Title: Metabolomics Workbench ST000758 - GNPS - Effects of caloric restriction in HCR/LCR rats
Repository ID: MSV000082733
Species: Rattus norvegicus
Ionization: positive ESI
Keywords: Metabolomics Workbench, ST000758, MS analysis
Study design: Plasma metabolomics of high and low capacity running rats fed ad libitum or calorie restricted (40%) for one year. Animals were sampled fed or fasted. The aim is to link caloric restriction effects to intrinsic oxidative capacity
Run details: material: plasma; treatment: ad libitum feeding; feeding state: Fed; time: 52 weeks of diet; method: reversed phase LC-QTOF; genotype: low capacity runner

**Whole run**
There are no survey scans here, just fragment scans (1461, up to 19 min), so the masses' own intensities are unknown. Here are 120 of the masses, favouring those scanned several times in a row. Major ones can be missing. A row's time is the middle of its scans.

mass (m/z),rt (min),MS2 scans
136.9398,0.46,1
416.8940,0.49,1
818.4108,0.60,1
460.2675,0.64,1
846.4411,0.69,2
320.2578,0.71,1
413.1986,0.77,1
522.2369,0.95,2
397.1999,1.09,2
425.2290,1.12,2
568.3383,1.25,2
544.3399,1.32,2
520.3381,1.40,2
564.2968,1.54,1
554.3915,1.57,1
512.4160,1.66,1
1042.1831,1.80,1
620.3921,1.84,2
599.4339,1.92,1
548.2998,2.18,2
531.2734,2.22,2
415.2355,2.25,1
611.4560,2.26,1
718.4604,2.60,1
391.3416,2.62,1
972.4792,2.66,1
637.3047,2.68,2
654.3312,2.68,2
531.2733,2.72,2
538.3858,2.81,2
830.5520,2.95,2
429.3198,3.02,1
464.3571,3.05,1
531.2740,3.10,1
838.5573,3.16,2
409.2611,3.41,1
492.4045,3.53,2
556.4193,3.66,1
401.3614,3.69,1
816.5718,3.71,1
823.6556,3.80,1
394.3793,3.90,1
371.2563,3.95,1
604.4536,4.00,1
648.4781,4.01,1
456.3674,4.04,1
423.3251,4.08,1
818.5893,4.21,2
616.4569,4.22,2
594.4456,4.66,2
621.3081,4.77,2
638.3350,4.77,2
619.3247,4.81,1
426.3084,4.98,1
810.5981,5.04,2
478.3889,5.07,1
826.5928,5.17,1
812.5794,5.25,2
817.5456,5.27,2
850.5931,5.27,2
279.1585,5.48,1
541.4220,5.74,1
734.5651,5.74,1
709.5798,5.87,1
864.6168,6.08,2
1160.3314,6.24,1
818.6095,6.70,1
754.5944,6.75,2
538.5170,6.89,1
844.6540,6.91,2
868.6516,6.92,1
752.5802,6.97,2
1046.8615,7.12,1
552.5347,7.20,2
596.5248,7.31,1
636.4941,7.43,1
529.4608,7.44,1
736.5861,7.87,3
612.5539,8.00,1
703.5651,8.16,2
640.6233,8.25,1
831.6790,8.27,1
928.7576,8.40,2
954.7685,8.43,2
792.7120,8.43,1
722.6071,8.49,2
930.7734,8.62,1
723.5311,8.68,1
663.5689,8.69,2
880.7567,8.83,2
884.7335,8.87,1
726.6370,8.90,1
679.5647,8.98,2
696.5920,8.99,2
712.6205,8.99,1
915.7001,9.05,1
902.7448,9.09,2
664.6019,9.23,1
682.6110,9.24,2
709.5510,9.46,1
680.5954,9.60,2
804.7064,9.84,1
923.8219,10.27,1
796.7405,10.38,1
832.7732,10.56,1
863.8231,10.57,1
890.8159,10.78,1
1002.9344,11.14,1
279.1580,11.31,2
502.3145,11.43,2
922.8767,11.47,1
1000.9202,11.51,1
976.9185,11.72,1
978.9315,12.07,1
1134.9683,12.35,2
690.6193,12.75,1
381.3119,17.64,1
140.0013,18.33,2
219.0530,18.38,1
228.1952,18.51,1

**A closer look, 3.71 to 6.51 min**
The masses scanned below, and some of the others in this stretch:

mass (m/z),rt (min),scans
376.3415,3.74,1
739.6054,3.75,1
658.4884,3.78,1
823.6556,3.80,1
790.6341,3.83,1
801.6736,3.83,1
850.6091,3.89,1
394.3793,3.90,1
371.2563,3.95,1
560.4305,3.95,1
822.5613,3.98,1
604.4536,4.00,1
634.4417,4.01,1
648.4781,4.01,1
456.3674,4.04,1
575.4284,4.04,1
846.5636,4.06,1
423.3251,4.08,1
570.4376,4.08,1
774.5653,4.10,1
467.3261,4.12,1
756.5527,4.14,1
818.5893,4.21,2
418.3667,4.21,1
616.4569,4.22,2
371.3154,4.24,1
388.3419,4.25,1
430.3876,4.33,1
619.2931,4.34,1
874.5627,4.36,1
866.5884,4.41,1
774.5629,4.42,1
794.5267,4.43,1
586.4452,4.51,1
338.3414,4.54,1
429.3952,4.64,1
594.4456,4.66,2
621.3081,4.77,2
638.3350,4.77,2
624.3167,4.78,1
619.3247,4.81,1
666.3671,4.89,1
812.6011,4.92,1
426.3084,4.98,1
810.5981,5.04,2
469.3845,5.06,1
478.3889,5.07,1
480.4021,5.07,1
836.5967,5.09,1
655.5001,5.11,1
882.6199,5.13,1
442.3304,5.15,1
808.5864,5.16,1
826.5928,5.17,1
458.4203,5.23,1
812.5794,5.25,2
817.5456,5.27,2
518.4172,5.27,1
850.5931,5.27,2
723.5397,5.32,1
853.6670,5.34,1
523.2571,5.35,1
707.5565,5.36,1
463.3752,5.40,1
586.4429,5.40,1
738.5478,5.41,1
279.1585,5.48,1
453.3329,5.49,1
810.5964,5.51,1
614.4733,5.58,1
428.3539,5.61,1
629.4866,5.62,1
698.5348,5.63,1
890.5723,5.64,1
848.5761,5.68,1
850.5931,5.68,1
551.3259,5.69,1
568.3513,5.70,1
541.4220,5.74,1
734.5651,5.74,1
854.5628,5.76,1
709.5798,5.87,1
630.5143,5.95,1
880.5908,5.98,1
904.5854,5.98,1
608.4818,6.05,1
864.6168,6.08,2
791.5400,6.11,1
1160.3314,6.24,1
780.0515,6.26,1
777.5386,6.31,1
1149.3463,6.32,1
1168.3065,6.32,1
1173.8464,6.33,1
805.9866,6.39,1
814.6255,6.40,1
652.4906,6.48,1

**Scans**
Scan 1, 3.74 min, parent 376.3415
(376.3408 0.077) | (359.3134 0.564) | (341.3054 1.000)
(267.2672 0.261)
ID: The ion is C21H46NO4+. Another ion of the same compound would help confirm this. (p = 0.90).
Annotated peaks:
  376.3408 C21H46NO4+ precursor
  341.3054 C21H41O3+ loss of H2O + NH3

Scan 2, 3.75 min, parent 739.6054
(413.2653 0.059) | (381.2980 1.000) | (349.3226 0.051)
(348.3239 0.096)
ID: The ion is C42H84NaO8+. (p = 0.94).
Annotated peaks:
  381.2980 C21H42NaO4+

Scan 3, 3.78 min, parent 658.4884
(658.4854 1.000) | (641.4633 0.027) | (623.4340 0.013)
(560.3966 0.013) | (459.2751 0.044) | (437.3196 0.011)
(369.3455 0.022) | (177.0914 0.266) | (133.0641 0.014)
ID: Precursor loses NH3 to 641.4633. No formula scored well. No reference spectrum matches.

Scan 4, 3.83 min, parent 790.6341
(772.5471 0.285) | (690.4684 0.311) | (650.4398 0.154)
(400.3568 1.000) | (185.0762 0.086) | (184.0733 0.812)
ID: PC 36:0, C44H88NO8P, [M+H]+; phosphatidylcholine by its class-specific fragments. Only the total of carbons and double bonds is known.
Annotated peaks:
  400.3568 C27H46NO+
  184.0733 C5H15NO4P+

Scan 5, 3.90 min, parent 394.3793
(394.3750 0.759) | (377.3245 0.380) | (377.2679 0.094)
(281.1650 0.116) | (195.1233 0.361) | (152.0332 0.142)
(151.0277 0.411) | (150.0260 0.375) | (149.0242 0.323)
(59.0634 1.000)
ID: No formula scored well. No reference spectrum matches.

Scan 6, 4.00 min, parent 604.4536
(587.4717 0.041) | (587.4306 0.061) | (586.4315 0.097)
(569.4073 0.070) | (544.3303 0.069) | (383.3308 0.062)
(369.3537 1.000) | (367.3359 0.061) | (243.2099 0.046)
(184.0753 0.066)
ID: Candidate ion formulas, none certain: C36H62NO6+, score 0.39. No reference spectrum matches.

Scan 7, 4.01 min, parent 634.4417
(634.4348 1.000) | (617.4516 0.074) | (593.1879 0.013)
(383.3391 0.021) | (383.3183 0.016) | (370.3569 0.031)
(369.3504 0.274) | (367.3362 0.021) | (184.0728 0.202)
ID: [M+H]+ of PC 25:1, C33H64NO8P (rule-based lipid annotation). Sum composition; the individual chains are not resolved.
Annotated peaks:
  383.3183 C23H43O4+
  184.0728 C5H15NO4P+

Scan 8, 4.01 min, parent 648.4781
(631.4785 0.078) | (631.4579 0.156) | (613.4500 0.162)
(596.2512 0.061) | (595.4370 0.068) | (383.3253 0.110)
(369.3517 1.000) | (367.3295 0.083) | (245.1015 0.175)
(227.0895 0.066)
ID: Ion C38H66NO7+, likely [M+NH4]+ of C38H62O7; structure open. (p = 0.76). Class: Steroids and steroid derivatives.
Annotated peaks:
  631.4579 C38H63O7+ loss of NH3
  613.4500 C38H61O6+ loss of H2O + NH3
  595.4370 C38H59O5+ loss of 2 H2O + NH3
  369.3517 C27H45+
  245.1015 C11H17O6+
Chance of each structure for C38H62O7 [M+NH4]+:
  13% CC=C(C)C(=O)OCC1OC(OC2CCC3(C)C(=CCC4C3CCC3(C)C(C(C)CCCC(C)C)CCC43)C2)C(O)C(O)C1O (in silico)
  4% C=C(C)C(=O)OCCOCCOCCOC(=O)OC1CCC2(C)C(=CCC3C2CCC2(C)C(C(C)CCCC(C)C)CCC32)C1
  83% other

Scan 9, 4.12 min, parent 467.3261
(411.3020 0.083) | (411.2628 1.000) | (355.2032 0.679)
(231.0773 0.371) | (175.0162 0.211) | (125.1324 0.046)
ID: Candidate ion formulas, none certain: C29H43N2O3+, score 0.59. The first would be C29H42N2O3 as [M+H]+. If C29H43N2O3+: assigned ions: 411.3020 C26H39N2O2+, 411.2628 C25H35N2O3+, 355.2032 C21H27N2O3+, 231.0773 C12H11N2O3+, 125.1324 C9H17+. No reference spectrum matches.

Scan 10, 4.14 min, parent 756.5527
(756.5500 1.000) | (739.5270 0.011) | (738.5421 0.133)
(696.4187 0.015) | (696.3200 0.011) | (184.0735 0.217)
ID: Lipid: PC 34:3 (C42H78NO8P, [M+H]+).
Annotated peaks:
  756.5500 C42H79NO8P+ precursor
  739.5270 C42H76O8P+ loss of NH3
  738.5421 C42H77NO7P+ loss of H2O
  184.0735 C5H15NO4P+

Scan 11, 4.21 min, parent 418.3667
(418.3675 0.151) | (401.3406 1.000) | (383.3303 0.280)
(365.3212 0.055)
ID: The ion is C27H48NO2+. (p = 1.00). Class: Steroids and steroid derivatives.
Annotated peaks:
  418.3675 C27H48NO2+ precursor
  401.3406 C27H45O2+ loss of NH3
  383.3303 C27H43O+ loss of H2O + NH3
  365.3212 C27H41+ loss of 2 H2O + NH3

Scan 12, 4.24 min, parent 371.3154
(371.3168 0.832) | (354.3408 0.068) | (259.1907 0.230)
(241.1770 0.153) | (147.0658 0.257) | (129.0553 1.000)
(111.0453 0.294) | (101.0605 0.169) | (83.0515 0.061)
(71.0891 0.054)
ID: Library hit: Di(2-ethylhexyl) adipate; C22H42O4; [M+H]+; CCCCC(CC)COC(=O)CCCCC(=O)OCC(CC)CCCC. (Lipids and lipid-like molecules / Fatty Acyls).
Annotated peaks:
  371.3168 C22H43O4+ precursor
  259.1907 C14H27O4+ (piece *OC(=O)CCCCC(=O)OCC(CC)CCCC)
  147.0658 C6H11O4+
  129.0553 C6H9O3+
  111.0453 C6H7O2+
  101.0605 C5H9O2+

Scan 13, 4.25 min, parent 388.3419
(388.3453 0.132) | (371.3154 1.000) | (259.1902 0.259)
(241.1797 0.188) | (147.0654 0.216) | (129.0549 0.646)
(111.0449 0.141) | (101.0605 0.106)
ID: Appears at about the same time as scan 12, and the two masses fit one molecule, C22H42O4, as [M+H]+ there and [M+NH4]+ here. The ion is then C22H46NO4+.
Annotated peaks:
  388.3453 C22H46NO4+ precursor
  371.3154 C22H43O4+ loss of NH3
  259.1902 C14H27O4+
  147.0654 C6H11O4+
  129.0549 C6H9O3+
  111.0449 C6H7O2+
  101.0605 C5H9O2+

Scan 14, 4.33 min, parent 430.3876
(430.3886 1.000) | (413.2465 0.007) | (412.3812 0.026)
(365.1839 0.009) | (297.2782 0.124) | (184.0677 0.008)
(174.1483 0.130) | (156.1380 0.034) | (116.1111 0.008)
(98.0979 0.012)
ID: Ion C25H52NO4+, likely [M+H]+ of C25H51NO4; structure open. (p = 0.97). Class: Fatty Acyls.
Annotated peaks:
  430.3886 C25H52NO4+ precursor
  412.3812 C25H50NO3+ loss of H2O
  297.2782 C19H37O2+
  174.1483 C9H20NO2+
  156.1380 C9H18NO+
Chance of each structure for C25H51NO4 [M+H]+:
  17% CCCCCCCCCCCCCCCC(=O)OC(C)CN(CC(C)O)CC(C)O (in silico)
  83% other

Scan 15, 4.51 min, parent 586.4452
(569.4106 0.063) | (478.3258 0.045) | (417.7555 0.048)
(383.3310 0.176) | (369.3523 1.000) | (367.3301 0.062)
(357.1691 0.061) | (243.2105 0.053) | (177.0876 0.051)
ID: Ion formula probably C36H60NO5+. (p = 0.80).
Annotated peaks:
  383.3310 C27H43O+
  369.3523 C27H45+
  243.2105 C18H27+

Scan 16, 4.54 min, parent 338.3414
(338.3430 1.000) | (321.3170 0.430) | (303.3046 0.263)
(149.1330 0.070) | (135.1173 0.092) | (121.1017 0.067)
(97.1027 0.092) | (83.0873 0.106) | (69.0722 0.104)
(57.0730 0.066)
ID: Ion C22H44NO+, likely [M+H]+ of C22H43NO; structure open. (p = 0.87). Class: Fatty Acyls.
Annotated peaks:
  338.3430 C22H44NO+ precursor
  321.3170 C22H41O+ loss of NH3
  303.3046 C22H39+ loss of H2O + NH3
  149.1330 C11H17+
  135.1173 C10H15+
  121.1017 C9H13+

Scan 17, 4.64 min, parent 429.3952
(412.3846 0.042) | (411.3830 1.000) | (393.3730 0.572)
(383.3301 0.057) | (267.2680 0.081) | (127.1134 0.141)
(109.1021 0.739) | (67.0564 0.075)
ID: Ion C26H53O4+, likely [M+H]+ of C26H52O4; structure open. (p = 0.99). Class: Fatty Acyls.
Annotated peaks:
  411.3830 C26H51O3+ loss of H2O
  393.3730 C26H49O2+ loss of 2 H2O
  267.2680 C18H35O+
  109.1021 C8H13+

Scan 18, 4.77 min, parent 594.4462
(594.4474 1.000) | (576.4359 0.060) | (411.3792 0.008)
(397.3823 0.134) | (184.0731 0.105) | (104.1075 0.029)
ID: [M+H]+ of LPC 23:0, C31H64NO7P (rule-based lipid annotation).
Annotated peaks:
  594.4474 C31H65NO7P+ precursor
  397.3823 C29H49+
  184.0731 C5H15NO4P+
  104.1075 C5H14NO+

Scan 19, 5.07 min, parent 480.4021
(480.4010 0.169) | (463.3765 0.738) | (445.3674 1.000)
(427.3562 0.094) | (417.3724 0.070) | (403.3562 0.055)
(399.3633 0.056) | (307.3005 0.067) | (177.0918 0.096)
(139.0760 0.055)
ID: Ion C29H54NO4+, likely [M+NH4]+ of C29H50O4; structure open. (p = 0.98).
Annotated peaks:
  480.4010 C29H54NO4+ precursor
  463.3765 C29H51O4+ loss of NH3
  445.3674 C29H49O3+ loss of H2O + NH3
  427.3562 C29H47O2+ loss of 2 H2O + NH3
  417.3724 C28H49O2+ loss of CH5NO2
  403.3562 C27H47O2+ loss of C2H7NO2
  399.3633 C28H47O+
  307.3005 C21H39O+
  177.0918 C11H13O2+
  139.0760 C8H11O2+
Chance of each structure for C29H50O4 [M+NH4]+:
  16% CC1=C(CCC(C)(O)CCCC(C)CCCC(C)CCCC(C)C)C(=O)C2(C)OC2(C)C1=O
  15% Alpha-Tocospiro A, CC(=O)C1(O)C(C)=C(C)C(=O)C12CCC(C)(CCCC(C)CCCC(C)CCCC(C)C)O2
  10% CC1=C(C)C(=O)C2(CCC(C)(O)CCCC(C)CCCC(C)CCCC(C)C)OC2(C)C1=O
  7% CC1=C2CCC(C)(CCCC(C)CCCC(C)CCCC(C)C)OC23OC3(C)C(C)(O)C1=O
  5% CC(=O)C12OC(C)(CCCC(C)CCCC(C)CCCC(C)C)CCC1(O)C(=O)C(C)=C2C
  47% other

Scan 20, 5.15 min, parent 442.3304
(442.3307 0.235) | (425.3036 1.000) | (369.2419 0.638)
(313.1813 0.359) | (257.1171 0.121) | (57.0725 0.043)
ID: The ion is C28H44NO3+. (p = 0.98).
Annotated peaks:
  442.3307 C28H44NO3+ precursor
  425.3036 C28H41O3+ loss of NH3
  369.2419 C24H33O3+ loss of C4H11N
  313.1813 C20H25O3+
  257.1171 C16H17O3+

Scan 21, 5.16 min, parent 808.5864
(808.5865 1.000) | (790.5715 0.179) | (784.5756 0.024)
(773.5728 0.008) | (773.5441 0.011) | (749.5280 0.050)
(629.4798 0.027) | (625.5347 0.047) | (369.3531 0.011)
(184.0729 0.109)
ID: Level 3: PC 38:5 | C46H82NO8P | [M+H]+. Only the total of carbons and double bonds is known.
Annotated peaks:
  808.5865 C46H83NO8P+ precursor
  790.5715 C46H81NO7P+ loss of H2O
  369.3531 C27H45+
  184.0729 C5H15NO4P+

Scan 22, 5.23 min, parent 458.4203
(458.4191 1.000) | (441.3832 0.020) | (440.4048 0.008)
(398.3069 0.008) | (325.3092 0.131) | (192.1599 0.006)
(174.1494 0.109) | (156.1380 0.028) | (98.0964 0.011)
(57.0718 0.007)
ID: Ion C27H56NO4+, likely [M+H]+ of C27H55NO4; structure open. (p = 0.94). Class: Fatty Acyls.
Annotated peaks:
  458.4191 C27H56NO4+ precursor
  325.3092 C21H41O2+
  192.1599 C9H22NO3+
  174.1494 C9H20NO2+
  156.1380 C9H18NO+
  98.0964 C6H12N+
Chance of each structure for C27H55NO4 [M+H]+:
  10% CCCCCCCCCCCCCCCCCC(=O)OC(C)CN(CC(C)O)CC(C)O (in silico)
  90% other

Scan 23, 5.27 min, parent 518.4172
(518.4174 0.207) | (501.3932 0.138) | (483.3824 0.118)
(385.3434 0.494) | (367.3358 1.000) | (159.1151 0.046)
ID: Precursor loses NH3 to 501.3932, H2O + NH3 to 483.3824. Candidate ion formulas, none certain: C30H57NNaO4+, score 0.16. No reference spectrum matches.

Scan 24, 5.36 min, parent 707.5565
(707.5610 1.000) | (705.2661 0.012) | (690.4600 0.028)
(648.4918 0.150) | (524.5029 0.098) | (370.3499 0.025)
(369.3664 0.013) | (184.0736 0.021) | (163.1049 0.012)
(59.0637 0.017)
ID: Ion formula probably C41H75N2O7+. Another ion of the same compound would help confirm this.

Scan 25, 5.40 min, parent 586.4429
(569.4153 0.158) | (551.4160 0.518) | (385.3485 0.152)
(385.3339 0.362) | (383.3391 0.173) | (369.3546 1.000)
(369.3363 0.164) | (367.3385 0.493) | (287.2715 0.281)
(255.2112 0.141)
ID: Ion C36H60NO5+, likely [M+NH4]+ of C36H56O5; structure open. (p = 0.84). Class: Steroids and steroid derivatives. This scan alone may not settle the call.
Annotated peaks:
  385.3485 C27H45O+
  385.3339 C23H45O4+
  369.3546 C27H45+
  369.3363 C23H45O3+
  367.3385 C27H43+
  255.2112 C19H27+

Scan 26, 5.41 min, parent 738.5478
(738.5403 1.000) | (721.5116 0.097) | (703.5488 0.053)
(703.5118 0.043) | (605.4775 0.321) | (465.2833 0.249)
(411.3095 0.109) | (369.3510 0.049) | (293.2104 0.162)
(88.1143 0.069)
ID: Precursor loses H2O + NH3 to 703.5118. Candidate ion formulas, none certain: C42H76NO9+, score 0.31; C40H77NNaO9+, score 0.12. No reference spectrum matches.

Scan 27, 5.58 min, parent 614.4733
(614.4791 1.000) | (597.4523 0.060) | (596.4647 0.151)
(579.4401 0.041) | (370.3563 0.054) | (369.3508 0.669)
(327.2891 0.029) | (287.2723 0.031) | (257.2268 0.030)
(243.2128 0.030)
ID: Precursor loses H2O to 596.4647. Candidate ion formulas, none certain: C33H64N3O7+, score 0.68. The first would be C33H63N3O7 as [M+H]+. If C33H64N3O7+: assigned product ions: 597.4523 C33H61N2O7+, 596.4647 C33H62N3O6+, 579.4401 C33H59N2O6+, 369.3508 C22H45N2O2+, 327.2891 C20H39O3+, 287.2723 C21H35+, 257.2268 C19H29+, 243.2128 C18H27+. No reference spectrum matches.

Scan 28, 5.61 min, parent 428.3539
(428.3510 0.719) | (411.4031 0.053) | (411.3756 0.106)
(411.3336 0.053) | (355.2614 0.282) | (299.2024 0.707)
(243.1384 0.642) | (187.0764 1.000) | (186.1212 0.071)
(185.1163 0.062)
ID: Candidate ion formulas, none certain: C28H46NO2+, score 0.45. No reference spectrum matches.

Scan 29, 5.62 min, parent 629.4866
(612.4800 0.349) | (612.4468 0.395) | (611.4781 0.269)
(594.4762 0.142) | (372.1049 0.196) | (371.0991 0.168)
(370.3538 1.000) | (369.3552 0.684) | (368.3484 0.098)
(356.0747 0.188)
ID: Precursor loses H2O to 611.4781. No formula scored well. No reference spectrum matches.

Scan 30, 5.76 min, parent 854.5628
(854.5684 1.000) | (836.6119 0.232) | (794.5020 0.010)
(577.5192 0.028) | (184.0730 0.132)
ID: phosphatidylcholine; PC 42:10; C50H80NO8P; [M+H]+.
Annotated peaks:
  854.5684 C50H81NO8P+ precursor
  577.5192 C37H69O4+
  184.0730 C5H15NO4P+

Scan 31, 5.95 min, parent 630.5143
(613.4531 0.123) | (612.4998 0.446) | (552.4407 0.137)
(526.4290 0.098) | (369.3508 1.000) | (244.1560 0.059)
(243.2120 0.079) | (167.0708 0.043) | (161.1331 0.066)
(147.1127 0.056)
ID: Fragments with one fitting formula: 161.1331 C12H17+, 147.1127 C6H15N2O2+. No formula scored well. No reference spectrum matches.

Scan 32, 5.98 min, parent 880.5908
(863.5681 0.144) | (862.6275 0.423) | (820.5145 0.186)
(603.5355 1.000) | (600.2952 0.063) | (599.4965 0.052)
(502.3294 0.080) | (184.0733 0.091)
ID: Lipid: PI 36:2 (C45H83O13P, [M+NH4]+).
Annotated peaks:
  863.5681 C45H84O13P+ loss of NH3
  820.5145 C42H77O13P+•
  603.5355 C39H71O4+
  502.3294 C26H49NO6P+

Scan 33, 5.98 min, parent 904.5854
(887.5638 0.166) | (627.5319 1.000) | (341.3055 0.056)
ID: Lipid: PI 38:4 (C47H83O13P, [M+NH4]+). Sum composition; the individual chains are not resolved.
Annotated peaks:
  887.5638 C47H84O13P+ loss of NH3
  341.3055 C21H41O3+

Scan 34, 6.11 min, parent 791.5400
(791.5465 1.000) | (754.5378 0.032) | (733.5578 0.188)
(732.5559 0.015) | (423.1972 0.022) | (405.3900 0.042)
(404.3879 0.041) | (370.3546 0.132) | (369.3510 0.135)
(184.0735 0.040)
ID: Ion formula probably C43H78NNaO8P+. The selected precursor is its M+1 isotope peak.

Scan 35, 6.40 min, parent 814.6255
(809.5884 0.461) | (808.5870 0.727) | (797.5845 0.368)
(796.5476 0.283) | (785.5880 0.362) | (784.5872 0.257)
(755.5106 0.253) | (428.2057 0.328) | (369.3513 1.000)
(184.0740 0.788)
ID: Fragments are those of a phosphatidylcholine. Mass fits PC 38:2, C46H88NO8P, as [M+H]+.
Annotated peaks:
  784.5872 C44H83NO8P+ loss of C2H6
  369.3513 C27H45+
  184.0740 C5H15NO4P+

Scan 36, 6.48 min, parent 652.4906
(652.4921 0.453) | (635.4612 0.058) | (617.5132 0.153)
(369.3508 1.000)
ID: Ion C41H66NO5+, likely [M+NH4]+ of C41H62O5; structure open. (p = 0.96). Class: Steroids and steroid derivatives.
Annotated peaks:
  652.4921 C41H66NO5+ precursor
  369.3508 C27H45+

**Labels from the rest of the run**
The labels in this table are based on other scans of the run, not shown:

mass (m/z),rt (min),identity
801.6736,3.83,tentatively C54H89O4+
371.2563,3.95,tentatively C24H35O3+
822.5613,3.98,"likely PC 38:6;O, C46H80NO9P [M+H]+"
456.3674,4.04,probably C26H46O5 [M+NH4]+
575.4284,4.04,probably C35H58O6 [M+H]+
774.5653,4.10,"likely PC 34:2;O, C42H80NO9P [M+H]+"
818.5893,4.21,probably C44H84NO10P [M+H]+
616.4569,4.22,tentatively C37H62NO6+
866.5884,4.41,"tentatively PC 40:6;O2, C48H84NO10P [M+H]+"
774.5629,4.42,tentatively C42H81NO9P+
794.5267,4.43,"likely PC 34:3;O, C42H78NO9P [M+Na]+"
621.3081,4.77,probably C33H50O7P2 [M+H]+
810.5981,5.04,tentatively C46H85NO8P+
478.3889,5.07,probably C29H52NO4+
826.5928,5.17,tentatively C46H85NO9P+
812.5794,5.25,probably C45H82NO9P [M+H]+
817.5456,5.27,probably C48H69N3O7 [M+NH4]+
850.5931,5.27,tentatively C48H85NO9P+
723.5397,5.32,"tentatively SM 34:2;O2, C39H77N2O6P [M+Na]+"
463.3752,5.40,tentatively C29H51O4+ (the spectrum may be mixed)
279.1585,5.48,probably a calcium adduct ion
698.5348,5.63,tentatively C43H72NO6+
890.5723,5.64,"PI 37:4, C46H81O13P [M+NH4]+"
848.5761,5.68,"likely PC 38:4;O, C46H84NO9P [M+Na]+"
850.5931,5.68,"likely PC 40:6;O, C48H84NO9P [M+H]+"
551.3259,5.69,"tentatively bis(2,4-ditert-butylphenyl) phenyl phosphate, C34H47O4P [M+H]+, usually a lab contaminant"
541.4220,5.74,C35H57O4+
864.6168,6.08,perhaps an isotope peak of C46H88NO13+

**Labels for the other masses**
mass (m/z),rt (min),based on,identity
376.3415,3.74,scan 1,probably C21H46NO4+
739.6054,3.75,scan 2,C42H84NaO8+
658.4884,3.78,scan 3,not assigned
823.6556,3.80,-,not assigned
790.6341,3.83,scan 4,"PC 36:0, C44H88NO8P [M+H]+"
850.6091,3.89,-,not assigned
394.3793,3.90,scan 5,not assigned
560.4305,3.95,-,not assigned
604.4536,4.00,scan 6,not assigned
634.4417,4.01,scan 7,"PC 25:1, C33H64NO8P [M+H]+"
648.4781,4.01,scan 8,probably C38H62O7 [M+NH4]+
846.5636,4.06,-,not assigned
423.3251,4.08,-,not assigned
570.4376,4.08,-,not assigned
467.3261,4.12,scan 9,not assigned
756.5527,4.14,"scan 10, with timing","PC 34:3, C42H78NO8P [M+H]+, though it may just be [M+H-H2O]+ of the molecule that gives 774.5653 (likely PC 34:2;O)"
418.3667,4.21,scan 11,C27H48NO2+
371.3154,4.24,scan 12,"putatively Di(2-ethylhexyl) adipate, C22H42O4 [M+H]+, usually a lab contaminant"
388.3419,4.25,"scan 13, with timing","probably [M+NH4]+ of the molecule that gives 371.3154 (putatively Di(2-ethylhexyl) adipate), usually a lab contaminant"
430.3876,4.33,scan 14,probably C25H51NO4 [M+H]+
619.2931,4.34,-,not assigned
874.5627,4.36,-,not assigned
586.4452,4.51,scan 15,tentatively C36H60NO5+
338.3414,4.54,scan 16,probably C22H43NO [M+H]+
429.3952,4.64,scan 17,probably C26H52O4 [M+H]+
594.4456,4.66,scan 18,"LPC 23:0, C31H64NO7P [M+H]+"
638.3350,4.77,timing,probably [M+NH4]+ of the molecule that gives 621.3081 (C33H50O7P2)
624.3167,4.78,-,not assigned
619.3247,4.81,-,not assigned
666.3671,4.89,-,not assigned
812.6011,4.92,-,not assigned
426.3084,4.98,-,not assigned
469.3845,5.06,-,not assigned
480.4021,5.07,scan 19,probably C29H50O4 [M+NH4]+
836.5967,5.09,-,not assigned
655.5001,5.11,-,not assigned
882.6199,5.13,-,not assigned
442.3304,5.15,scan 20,C28H44NO3+
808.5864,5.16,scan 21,"PC 38:5, C46H82NO8P [M+H]+"
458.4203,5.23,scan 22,probably C27H55NO4 [M+H]+
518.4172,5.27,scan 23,not assigned
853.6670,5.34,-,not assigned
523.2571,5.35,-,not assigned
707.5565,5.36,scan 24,tentatively C41H75N2O7+
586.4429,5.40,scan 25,probably C36H56O5 [M+NH4]+
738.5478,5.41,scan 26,not assigned
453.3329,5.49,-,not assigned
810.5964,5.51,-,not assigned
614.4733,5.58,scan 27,not assigned
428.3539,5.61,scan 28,not assigned
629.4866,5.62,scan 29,not assigned
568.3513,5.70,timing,"probably [M+NH4]+ of the molecule that gives 551.3259 (tentatively bis(2,4-ditert-butylphenyl) phenyl phosphate), usually a lab contaminant"
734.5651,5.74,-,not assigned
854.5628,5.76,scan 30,"PC 42:10, C50H80NO8P [M+H]+"
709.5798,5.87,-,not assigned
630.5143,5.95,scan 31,not assigned
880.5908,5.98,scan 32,"PI 36:2, C45H83O13P [M+NH4]+"
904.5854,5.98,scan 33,"PI 38:4, C47H83O13P [M+NH4]+"
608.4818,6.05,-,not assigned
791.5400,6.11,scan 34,perhaps an isotope peak of C43H78NNaO8P+
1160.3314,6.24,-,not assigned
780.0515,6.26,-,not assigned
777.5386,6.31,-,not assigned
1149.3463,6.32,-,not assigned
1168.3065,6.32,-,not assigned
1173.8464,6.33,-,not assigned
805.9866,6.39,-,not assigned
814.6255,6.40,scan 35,"PC 38:2, C46H88NO8P [M+H]+"
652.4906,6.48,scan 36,probably C41H62O5 [M+NH4]+

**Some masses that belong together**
- At 4.24 min, 2 masses probably come from one molecule, putatively Di(2-ethylhexyl) adipate (C22H42O4), usually a lab contaminant: 371.3154 [M+H]+ and 388.3419 [M+NH4]+.
- At 4.77 min, 2 masses probably come from one molecule, C33H50O7P2: 621.3081 [M+H]+ and 638.3350 [M+NH4]+.
- At 5.69 min, 2 masses probably come from one molecule, tentatively bis(2,4-ditert-butylphenyl) phenyl phosphate (C34H47O4P), usually a lab contaminant: 551.3259 [M+H]+ and 568.3513 [M+NH4]+.